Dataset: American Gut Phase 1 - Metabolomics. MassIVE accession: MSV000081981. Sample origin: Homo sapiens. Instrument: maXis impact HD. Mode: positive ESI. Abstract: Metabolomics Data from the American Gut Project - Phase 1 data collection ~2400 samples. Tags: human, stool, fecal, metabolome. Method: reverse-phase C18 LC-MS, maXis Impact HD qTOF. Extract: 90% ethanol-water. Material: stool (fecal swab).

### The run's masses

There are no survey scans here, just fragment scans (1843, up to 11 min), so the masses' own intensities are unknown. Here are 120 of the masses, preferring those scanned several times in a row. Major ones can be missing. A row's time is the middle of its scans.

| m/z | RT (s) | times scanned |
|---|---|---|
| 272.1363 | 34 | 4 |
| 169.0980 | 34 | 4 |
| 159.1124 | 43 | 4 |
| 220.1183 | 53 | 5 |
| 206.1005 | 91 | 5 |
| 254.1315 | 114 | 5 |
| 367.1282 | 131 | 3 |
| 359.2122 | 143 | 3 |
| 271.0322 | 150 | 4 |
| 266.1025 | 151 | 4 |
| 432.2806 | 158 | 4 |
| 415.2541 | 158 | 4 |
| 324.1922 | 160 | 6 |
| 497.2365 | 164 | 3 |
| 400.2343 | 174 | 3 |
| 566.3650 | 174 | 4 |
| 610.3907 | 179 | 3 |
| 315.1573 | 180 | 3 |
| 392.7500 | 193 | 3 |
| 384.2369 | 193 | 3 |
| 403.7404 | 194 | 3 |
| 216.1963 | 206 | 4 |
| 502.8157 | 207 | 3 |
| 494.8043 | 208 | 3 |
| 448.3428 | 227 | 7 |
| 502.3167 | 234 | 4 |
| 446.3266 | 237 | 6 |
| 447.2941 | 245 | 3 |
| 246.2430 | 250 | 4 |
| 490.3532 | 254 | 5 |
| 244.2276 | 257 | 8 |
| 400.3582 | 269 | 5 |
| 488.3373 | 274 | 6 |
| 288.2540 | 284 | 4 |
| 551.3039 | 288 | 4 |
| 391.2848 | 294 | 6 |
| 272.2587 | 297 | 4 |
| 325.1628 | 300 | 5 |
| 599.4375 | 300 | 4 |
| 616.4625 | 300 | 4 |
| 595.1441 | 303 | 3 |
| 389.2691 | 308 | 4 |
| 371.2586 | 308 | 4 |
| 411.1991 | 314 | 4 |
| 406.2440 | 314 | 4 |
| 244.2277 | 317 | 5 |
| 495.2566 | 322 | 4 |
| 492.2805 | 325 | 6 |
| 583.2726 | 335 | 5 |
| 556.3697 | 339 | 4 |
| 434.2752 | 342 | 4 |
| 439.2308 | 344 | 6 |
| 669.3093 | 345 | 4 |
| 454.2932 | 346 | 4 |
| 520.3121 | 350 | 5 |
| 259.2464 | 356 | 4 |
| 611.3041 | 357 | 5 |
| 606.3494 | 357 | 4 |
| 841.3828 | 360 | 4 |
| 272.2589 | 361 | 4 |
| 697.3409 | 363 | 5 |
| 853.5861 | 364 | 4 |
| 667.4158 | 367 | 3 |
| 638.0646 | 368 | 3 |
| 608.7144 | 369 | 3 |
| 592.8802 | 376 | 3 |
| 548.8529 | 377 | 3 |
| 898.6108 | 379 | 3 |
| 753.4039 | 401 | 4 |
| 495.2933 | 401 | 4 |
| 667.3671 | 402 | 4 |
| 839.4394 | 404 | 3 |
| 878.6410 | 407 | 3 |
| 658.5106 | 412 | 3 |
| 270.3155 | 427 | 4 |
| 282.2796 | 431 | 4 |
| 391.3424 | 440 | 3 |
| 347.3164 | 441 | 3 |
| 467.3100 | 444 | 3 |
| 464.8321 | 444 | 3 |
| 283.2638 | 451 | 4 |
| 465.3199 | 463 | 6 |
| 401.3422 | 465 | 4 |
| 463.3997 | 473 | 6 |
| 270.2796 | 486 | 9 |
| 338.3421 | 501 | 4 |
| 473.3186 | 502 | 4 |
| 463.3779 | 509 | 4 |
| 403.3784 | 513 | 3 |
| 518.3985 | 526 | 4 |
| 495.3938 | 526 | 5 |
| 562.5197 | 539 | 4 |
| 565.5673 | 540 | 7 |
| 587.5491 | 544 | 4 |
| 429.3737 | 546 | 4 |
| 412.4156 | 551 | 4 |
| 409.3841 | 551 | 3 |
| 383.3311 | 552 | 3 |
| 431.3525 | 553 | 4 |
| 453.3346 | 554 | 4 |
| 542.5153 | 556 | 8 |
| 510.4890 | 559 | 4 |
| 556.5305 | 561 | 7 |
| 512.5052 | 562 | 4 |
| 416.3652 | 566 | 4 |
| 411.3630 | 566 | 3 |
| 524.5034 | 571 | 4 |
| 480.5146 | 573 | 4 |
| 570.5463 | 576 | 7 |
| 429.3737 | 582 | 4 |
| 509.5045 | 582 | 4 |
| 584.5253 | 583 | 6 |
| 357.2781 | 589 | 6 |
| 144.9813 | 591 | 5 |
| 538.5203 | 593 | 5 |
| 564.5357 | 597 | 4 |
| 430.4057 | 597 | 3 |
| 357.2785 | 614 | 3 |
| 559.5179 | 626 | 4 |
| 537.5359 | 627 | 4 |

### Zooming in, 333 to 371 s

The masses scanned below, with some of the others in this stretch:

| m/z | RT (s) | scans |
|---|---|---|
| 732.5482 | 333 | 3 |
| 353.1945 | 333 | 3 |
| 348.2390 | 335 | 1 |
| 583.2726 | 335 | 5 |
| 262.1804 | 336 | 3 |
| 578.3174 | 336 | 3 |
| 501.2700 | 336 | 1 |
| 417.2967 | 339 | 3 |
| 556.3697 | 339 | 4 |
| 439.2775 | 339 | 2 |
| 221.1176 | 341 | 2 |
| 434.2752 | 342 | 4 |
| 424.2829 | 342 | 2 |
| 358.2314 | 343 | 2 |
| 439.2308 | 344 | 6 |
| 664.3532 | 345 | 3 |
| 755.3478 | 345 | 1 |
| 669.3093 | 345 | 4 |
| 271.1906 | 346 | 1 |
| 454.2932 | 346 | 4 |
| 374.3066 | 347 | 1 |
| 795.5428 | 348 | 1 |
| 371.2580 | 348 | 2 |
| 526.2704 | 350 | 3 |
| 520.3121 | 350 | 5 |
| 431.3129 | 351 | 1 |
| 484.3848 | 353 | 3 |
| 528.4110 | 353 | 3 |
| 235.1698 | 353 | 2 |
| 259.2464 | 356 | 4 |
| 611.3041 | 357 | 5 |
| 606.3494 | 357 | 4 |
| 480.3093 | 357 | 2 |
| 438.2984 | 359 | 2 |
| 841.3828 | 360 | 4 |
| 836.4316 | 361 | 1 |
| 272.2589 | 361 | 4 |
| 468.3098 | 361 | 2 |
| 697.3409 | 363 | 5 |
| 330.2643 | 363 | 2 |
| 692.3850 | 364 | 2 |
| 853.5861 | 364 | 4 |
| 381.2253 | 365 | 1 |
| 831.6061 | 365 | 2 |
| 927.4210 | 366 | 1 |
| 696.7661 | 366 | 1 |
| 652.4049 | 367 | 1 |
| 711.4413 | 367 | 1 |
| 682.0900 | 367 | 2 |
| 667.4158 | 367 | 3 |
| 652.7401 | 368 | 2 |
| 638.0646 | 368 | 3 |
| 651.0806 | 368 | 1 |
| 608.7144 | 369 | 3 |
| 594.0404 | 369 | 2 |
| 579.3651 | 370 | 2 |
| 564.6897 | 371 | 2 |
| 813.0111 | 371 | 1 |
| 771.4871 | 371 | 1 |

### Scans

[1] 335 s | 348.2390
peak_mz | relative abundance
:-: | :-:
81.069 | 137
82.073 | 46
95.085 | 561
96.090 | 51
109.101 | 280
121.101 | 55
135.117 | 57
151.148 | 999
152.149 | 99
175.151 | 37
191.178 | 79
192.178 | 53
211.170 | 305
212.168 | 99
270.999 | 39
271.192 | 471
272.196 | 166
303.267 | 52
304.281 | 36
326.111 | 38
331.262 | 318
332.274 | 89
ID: Ion C17H34NO6+, likely [M+NH4]+ of C17H30O6; structure open.
Peak formulas, by exact mass:
- 95.085 = C7H11+
- 109.101 = C8H13+
- 121.101 = C9H13+
- 135.117 = C10H15+
- 151.148 = C11H19+
- 191.178 = C14H23+
- 211.170 = C13H23O2+
- 271.192 = C15H27O4+
Ranked candidates for C17H30O6 [M+NH4]+:
- CCCCCCCCC(OC(C)=O)C(COC(C)=O)OC(C)=O (in silico) 6%
- (3,7-diacetyloxy-2,8-dimethylnonan-5-yl) acetate, CC(=O)OC(CC(OC(C)=O)C(C)C)CC(OC(C)=O)C(C)C 5%
- 2,2-bis(acetyloxymethyl)nonyl acetate, CCCCCCCC(COC(C)=O)(COC(C)=O)COC(C)=O 5%
- not listed 84%

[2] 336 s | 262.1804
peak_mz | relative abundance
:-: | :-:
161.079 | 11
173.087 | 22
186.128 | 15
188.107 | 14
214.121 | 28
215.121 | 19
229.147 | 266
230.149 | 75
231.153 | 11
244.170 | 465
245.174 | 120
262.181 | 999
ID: Ion C16H24NO2+, likely [M+H]+ of C16H23NO2; structure open.
Peak formulas, by exact mass:
- 229.147 = C15H19NO+•
- 244.170 = C16H22NO+
- 262.181 = precursor

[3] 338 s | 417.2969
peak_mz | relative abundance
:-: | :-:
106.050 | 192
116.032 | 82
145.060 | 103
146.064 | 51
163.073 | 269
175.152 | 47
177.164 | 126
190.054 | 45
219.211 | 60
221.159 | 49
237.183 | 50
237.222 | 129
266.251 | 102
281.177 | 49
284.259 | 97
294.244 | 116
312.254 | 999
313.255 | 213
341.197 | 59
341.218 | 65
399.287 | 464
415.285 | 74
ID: Ion C21H41N2O6+, likely [M+H]+ of C21H40N2O6; structure open. Likely class: Carboxylic acids and derivatives.
Peak formulas, by exact mass:
- 106.050 = C3H8NO3+
- 145.060 = C5H9N2O3+
- 177.164 = C13H21+
- 219.211 = C16H27+
- 237.222 = C16H29O+
- 284.259 = C17H34NO2+
- 294.244 = C18H32NO2+
- 312.254 = C18H34NO3+
- 399.287 = C21H39N2O5+
Ranked candidates for C21H40N2O6 [M+H]+:
- CCCCCCCCCCCCCC(O)CC(=O)NCC(=O)NC(CO)C(=O)O (in silico) 20%
- CC(C)CCCCCCCCCCC(O)CC(=O)NCC(=O)NC(CO)C(=O)O (in silico) 4%
- not listed 76%

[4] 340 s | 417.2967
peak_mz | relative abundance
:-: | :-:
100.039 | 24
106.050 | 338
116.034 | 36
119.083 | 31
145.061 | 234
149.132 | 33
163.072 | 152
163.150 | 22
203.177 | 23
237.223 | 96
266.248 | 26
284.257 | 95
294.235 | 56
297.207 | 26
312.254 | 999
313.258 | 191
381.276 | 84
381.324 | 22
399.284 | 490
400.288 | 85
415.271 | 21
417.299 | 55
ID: Ion C21H41N2O6+, likely [M+H]+ of C21H40N2O6; structure open.
Peak formulas, by exact mass:
- 106.050 = C3H8NO3+
- 145.061 = C5H9N2O3+
- 237.223 = C16H29O+
- 284.257 = C17H34NO2+
- 312.254 = C18H34NO3+
- 381.276 = C21H37N2O4+
- 399.284 = C21H39N2O5+
- 417.299 = precursor
Ranked candidates for C21H40N2O6 [M+H]+:
- CCCCCCCCCCCCCC(O)CC(=O)NCC(=O)NC(CO)C(=O)O (in silico) 20%
- CC(C)CCCCCCCCCCC(O)CC(=O)NCC(=O)NC(CO)C(=O)O (in silico) 4%
- not listed 76%

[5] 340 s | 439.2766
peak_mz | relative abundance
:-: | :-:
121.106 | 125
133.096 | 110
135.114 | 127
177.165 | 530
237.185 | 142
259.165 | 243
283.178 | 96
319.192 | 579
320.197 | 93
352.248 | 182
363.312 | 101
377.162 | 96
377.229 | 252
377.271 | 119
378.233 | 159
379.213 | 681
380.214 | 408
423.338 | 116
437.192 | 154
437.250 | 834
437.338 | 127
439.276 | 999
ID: Appears at about the same time as scan 3, and the two masses fit one molecule, C21H40N2O6, as [M+H]+ there and [M+Na]+ here. That would make the ion C21H40N2NaO6+.

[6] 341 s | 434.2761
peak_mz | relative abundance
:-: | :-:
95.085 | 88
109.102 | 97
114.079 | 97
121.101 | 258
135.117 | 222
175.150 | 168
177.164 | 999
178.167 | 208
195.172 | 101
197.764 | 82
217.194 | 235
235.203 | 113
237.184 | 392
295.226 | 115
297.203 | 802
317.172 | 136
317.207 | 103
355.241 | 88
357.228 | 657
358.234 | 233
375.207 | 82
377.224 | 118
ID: Ion C21H40NO8+, likely [M+NH4]+ of C21H36O8; structure open.
Peak formulas, by exact mass:
- 95.085 = C7H11+
- 109.102 = C8H13+
- 121.101 = C9H13+
- 135.117 = C10H15+
- 177.164 = C13H21+
- 217.194 = C16H25+
- 237.184 = C15H25O2+
- 295.226 = C18H31O3+
- 357.228 = C19H33O6+
Ranked candidates for C21H36O8 [M+NH4]+:
- [7-acetyloxy-4,4-bis(3-acetyloxypropyl)heptyl] acetate, CC(=O)OCCCC(CCCOC(C)=O)(CCCOC(C)=O)CCCOC(C)=O 7%
- [(2S,3S,4R)-2,3,4-triacetyloxytridecyl] acetate, CCCCCCCCCC(OC(C)=O)C(OC(C)=O)C(COC(C)=O)OC(C)=O 5%
- not listed 88%

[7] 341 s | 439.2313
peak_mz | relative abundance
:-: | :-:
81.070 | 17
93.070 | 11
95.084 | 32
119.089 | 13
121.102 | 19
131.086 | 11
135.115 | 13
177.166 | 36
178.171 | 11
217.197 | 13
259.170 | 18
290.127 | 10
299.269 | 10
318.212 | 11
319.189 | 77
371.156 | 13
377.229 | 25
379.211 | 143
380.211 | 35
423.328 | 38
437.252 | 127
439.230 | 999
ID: Comes out with scan 6, and together they fit one molecule, C21H36O8, as [M+NH4]+ there and [M+Na]+ here. So this ion is probably C21H36NaO8+.
Peak formulas, by exact mass:
- 81.070 = C6H9+
- 93.070 = C7H9+
- 121.102 = C9H13+
- 131.086 = C10H11+
- 377.229 = C20H34NaO5+
- 439.230 = precursor

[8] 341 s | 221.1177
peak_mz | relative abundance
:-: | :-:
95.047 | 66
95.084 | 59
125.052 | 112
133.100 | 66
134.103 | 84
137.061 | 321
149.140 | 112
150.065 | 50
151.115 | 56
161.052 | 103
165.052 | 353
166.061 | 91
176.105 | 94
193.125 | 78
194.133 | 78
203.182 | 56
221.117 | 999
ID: The ion is C13H17O3+. A better scan would help confirm this.

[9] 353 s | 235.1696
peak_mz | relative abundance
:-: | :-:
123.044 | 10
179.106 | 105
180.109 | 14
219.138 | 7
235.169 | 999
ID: Best structure, with high confidence: 3,5-Ditert-butyl-4-hydroxybenzaldehyde, CC(C)(C)c1cc(C=O)cc(C(C)(C)C)c1O (C15H22O2, [M+H]+).
Peak formulas, by exact mass:
- 123.044 = C7H7O2+
- 179.106 = C11H15O2+ from *c1cc(C=O)cc(C(C)(C)C)c1O
- 219.138 = C14H19O2+
- 235.169 = precursor
Ranked candidates for C15H22O2 [M+H]+:
- 3,5-Ditert-butyl-4-hydroxybenzaldehyde, CC(C)(C)c1cc(C=O)cc(C(C)(C)C)c1O 91%
- 3,5-Di-tert-butylsalicylaldehyde, CC(C)(C)c1cc(C=O)c(O)c(C(C)(C)C)c1 5%
- not listed 4%

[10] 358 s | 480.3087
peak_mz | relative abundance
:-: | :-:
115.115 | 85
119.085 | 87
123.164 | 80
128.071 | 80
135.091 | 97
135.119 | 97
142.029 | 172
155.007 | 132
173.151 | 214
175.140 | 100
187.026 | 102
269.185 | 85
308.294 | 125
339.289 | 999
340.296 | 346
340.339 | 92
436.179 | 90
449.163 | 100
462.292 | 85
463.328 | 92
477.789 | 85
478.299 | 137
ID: Formula only (level 4): ion C23H47NO7P+; adduct uncertain.
Peak formulas, by exact mass:
- 119.085 = C9H11+
- 128.071 = C6H10NO2+
- 308.294 = C20H38NO+
- 339.289 = C21H39O3+

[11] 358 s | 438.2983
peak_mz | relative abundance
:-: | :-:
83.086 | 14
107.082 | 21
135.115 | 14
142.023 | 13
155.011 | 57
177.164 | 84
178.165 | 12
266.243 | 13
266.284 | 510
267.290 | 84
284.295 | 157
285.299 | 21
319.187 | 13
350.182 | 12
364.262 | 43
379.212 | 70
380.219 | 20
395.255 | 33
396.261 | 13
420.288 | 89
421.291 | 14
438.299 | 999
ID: Level 3: C21H44NO6P | [M+H]+ | LPE O-16:1 or isomer.
Peak formulas, by exact mass:
- 83.086 = C6H11+
- 155.011 = C3H8O5P+
- 266.284 = C18H36N+
- 284.295 = C18H38NO+
- 364.262 = C18H39NO4P+
- 420.288 = C21H43NO5P+
- 438.299 = precursor

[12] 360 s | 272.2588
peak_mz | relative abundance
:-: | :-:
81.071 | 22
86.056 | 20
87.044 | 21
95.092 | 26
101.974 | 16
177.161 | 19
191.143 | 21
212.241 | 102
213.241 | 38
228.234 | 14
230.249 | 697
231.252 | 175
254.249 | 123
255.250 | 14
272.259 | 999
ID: The ion is C16H34NO2+. A better scan would help confirm this.
Peak formulas, by exact mass:
- 230.249 = C14H32NO+
- 254.249 = C16H32NO+
- 272.259 = precursor
Ranked candidates for C16H33NO2 [M+H]+:
- N-dodecyl-N-(2-hydroxyethyl)acetamide, CCCCCCCCCCCCN(CCO)C(C)=O 11%
- not listed 89%

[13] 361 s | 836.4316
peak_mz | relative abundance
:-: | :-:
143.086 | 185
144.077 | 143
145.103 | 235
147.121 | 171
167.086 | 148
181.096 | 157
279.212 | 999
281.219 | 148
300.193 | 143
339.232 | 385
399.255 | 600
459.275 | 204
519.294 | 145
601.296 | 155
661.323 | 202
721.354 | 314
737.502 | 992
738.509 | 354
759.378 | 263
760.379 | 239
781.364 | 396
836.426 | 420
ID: Ion formula probably C39H66NO18+. A better scan would help confirm this.

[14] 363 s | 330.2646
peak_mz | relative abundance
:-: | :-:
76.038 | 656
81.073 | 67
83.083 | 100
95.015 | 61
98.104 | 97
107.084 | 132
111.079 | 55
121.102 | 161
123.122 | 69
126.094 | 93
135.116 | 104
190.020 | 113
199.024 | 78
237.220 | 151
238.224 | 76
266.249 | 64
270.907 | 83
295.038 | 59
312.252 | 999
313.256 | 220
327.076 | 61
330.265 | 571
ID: Tentatively 3-hydroxyhexadecanoyl glycine, CCCCCCCCCCCCCC(O)CC(=O)NCC(=O)O or a related isomer (C18H35NO4, [M+H]+). A better scan would help confirm this.
Peak formulas, by exact mass:
- 76.038 = C2H6NO2+
- 135.116 = C10H15+
- 237.220 = C16H29O+
- 266.249 = C17H32NO+
- 312.252 = C18H34NO3+
- 330.265 = precursor
Ranked candidates for C18H35NO4 [M+H]+:
- 3-hydroxyhexadecanoyl glycine, CCCCCCCCCCCCCC(O)CC(=O)NCC(=O)O 20%
- not listed 80%

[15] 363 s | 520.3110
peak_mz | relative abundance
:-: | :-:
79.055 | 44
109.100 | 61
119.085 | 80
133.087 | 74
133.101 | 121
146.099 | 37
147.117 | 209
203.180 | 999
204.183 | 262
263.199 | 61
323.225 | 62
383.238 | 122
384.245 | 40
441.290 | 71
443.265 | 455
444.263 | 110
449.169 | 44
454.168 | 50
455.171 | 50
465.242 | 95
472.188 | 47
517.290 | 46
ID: Ion formula probably C25H46NO10+.
Peak formulas, by exact mass:
- 79.055 = C6H7+
- 119.085 = C9H11+
- 133.101 = C10H13+
- 147.117 = C11H15+
- 203.180 = C15H23+
- 263.199 = C17H27O2+
- 443.265 = C23H39O8+

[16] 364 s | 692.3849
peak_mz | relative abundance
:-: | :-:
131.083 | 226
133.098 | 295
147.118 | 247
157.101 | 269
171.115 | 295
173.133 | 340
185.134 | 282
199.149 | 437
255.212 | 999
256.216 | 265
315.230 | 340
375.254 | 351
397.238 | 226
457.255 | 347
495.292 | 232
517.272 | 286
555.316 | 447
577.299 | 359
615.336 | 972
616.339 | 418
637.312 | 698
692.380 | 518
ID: Ion formula probably C33H58NO14+. A better scan would help confirm this.
Peak formulas, by exact mass:
- 147.118 = C11H15+
- 157.101 = C12H13+
- 173.133 = C13H17+
- 199.149 = C15H19+
- 255.212 = C19H27+
- 375.254 = C23H35O4+
- 555.316 = C29H47O10+
- 577.299 = C31H45O10+
- 615.336 = C31H51O12+
- 692.380 = precursor

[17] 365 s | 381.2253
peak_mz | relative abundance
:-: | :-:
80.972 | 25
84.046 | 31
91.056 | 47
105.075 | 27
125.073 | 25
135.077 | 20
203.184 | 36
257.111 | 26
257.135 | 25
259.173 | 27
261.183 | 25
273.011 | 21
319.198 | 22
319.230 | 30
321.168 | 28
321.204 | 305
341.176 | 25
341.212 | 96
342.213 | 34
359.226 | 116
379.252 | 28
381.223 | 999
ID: Ion formula probably C19H34NaO6+. A better scan would help confirm this.

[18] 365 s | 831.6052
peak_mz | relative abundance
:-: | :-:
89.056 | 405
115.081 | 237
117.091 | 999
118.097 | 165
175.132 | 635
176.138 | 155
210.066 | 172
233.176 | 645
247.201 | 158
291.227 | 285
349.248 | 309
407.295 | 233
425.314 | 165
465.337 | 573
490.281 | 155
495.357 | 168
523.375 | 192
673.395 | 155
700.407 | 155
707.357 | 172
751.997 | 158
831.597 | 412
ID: The ion is C42H87O15+. A better scan would help confirm this. Much of the strong signal is not assigned to this ion.

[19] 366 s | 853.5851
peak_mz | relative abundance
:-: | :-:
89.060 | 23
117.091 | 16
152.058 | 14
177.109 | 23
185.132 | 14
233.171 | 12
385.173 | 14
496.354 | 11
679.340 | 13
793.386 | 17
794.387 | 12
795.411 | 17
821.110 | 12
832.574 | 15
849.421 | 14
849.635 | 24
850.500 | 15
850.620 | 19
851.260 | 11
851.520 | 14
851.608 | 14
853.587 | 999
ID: Ion formula probably C42H86NaO15+. Another ion of the same compound would help confirm this.

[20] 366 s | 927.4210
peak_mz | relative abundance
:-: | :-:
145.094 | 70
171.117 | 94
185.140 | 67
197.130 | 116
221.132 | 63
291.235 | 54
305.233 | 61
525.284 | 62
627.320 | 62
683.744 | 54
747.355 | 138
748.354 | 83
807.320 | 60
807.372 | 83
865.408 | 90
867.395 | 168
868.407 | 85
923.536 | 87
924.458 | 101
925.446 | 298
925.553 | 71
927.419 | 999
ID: Ion formula probably C43H68NaO20+. A better scan would help confirm this.
Peak formulas, by exact mass:
- 171.117 = C13H15+
- 221.132 = C17H17+
- 305.233 = C16H33O5+
- 747.355 = C37H56NaO14+
- 748.354 = C35H56O17+•
- 807.372 = C39H60NaO16+
- 867.395 = C41H64NaO18+
- 927.419 = precursor

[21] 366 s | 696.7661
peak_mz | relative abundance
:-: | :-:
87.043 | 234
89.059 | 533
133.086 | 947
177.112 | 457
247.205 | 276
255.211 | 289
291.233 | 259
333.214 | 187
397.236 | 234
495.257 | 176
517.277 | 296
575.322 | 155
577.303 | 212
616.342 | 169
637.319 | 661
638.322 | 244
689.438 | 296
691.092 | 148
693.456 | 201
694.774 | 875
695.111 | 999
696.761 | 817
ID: Small ions: 133.086 C6H13O3+, 89.059 C4H9O2+, 87.043 C4H7O2+.

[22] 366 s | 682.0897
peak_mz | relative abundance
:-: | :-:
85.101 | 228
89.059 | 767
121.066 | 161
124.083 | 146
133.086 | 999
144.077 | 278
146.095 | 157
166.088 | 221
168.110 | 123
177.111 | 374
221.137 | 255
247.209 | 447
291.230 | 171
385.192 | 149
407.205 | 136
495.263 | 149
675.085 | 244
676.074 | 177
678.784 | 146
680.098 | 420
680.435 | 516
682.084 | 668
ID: Small ions: 89.059 C4H9O2+, 85.101 C6H13+.

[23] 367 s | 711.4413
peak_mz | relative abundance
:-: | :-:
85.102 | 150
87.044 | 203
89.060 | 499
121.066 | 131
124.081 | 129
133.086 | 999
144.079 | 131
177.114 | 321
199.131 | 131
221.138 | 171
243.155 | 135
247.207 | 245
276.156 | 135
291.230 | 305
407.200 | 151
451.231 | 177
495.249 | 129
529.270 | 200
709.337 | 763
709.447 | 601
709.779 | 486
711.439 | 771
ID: Small ions: 89.060 C4H9O2+, 87.044 C4H7O2+, 85.102 C6H13+.

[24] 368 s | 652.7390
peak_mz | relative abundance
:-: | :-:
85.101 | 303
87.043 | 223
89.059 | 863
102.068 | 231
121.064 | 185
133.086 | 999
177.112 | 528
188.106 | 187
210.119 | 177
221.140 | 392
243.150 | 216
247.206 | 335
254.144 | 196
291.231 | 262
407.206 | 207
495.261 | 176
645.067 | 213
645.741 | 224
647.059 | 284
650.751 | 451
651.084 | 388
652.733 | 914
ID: Small ions: 133.086 C6H13O3+, 89.059 C4H9O2+, 87.043 C4H7O2+, 85.101 C6H13+.

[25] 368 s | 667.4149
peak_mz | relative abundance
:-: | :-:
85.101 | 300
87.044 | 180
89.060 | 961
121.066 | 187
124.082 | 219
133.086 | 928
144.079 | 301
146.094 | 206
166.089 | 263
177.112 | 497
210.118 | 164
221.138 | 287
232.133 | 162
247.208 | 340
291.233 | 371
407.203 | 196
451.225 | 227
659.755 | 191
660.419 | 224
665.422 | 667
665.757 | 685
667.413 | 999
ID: Small ions: 89.060 C4H9O2+, 87.044 C4H7O2+, 85.101 C6H13+.

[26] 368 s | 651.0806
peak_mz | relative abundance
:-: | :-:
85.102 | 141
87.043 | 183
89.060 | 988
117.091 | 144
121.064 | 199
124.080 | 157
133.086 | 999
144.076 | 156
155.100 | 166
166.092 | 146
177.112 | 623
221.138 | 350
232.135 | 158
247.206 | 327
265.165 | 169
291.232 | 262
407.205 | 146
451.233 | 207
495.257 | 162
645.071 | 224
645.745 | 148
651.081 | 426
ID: Small ions: 144.076 C5H10N3O2+, 133.086 C6H13O3+, 89.060 C4H9O2+, 87.043 C4H7O2+, 85.102 C6H13+.

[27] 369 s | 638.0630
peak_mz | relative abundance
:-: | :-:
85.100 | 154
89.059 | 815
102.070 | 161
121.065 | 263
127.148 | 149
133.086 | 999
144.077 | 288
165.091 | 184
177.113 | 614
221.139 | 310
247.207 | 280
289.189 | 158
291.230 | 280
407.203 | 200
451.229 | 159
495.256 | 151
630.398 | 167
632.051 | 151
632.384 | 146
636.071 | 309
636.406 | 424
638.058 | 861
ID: Small ions: 133.086 C6H13O3+, 127.148 C9H19+, 89.059 C4H9O2+.

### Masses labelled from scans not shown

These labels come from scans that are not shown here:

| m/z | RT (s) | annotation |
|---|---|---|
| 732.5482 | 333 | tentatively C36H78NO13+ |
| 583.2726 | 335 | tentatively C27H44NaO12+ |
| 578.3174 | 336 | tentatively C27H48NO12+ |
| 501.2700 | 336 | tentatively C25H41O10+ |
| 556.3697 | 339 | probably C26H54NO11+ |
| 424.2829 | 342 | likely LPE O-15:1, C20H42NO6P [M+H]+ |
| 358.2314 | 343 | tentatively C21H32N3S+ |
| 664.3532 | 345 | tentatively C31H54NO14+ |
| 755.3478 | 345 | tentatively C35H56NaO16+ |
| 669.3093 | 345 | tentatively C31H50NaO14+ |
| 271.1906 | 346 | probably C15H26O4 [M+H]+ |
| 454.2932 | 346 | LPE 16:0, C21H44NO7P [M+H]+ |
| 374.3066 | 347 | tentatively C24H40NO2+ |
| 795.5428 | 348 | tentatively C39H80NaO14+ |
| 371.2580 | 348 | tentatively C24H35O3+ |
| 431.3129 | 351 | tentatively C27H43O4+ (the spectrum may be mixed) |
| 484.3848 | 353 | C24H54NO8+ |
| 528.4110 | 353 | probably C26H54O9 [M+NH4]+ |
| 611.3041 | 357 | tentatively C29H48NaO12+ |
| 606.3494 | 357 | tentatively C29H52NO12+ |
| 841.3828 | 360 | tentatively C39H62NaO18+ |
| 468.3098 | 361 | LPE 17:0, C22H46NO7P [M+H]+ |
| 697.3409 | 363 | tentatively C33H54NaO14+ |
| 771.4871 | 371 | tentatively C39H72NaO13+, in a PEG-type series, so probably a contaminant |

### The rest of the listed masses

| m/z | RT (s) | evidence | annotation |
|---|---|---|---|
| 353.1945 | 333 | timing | probably [M+Na]+ of the molecule that gives 348.2390 (C17H30O6) |
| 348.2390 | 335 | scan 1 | probably C17H30O6 [M+NH4]+ |
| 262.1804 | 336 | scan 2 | probably C16H23NO2 [M+H]+ |
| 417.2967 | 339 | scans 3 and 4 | probably C21H40N2O6 [M+H]+ |
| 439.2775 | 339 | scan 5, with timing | probably [M+Na]+ of the molecule that gives 417.2967 (C21H40N2O6) |
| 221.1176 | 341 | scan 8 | probably C13H17O3+ |
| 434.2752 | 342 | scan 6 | probably C21H36O8 [M+NH4]+ |
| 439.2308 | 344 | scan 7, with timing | probably [M+Na]+ of the molecule that gives 434.2752 (C21H36O8) |
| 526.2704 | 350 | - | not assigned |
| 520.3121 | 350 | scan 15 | tentatively C25H46NO10+ |
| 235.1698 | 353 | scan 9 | 3,5-Ditert-butyl-4-hydroxybenzaldehyde, C15H22O2 [M+H]+, usually a lab contaminant |
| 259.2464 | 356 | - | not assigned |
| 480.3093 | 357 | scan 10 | C23H47NO7P+ |
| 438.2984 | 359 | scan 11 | tentatively LPE O-16:1 or an isomer, C21H44NO6P [M+H]+ |
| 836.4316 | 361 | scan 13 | tentatively C39H66NO18+ |
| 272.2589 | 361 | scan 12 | probably C16H34NO2+ |
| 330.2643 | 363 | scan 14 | tentatively 3-hydroxyhexadecanoyl glycine or an isomer, C18H35NO4 [M+H]+ |
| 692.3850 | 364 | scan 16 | tentatively C33H58NO14+ |
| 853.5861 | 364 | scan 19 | tentatively C42H86NaO15+ |
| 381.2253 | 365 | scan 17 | tentatively C19H34NaO6+ |
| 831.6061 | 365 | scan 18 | probably C42H87O15+ (the spectrum may be mixed) |
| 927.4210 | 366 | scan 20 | tentatively C43H68NaO20+ |
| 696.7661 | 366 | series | likely an ethoxylated polymer, one of a series with steps of C2H4O |
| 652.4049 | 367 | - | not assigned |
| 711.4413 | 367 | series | likely an ethoxylated polymer, one of a series with steps of C2H4O |
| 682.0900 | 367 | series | likely an ethoxylated polymer, one of a series with steps of C2H4O |
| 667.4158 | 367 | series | likely an ethoxylated polymer, one of a series with steps of C2H4O |
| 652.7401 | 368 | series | likely an ethoxylated polymer, one of a series with steps of C2H4O |
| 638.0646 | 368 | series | likely an ethoxylated polymer, one of a series with steps of C2H4O |
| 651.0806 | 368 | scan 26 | not assigned |
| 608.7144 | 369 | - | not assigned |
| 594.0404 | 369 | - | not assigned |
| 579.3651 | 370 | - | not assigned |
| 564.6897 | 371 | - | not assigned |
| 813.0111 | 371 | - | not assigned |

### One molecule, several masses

- At 335 s, 2 masses probably come from one molecule, C17H30O6: 348.2390 [M+NH4]+ and 353.1945 [M+Na]+.
- At 339 s, 2 masses probably come from one molecule, C21H40N2O6: 417.2967 [M+H]+ and 439.2775 [M+Na]+.
- At 342 s, 2 masses probably come from one molecule, C21H36O8: 434.2752 [M+NH4]+ and 439.2308 [M+Na]+.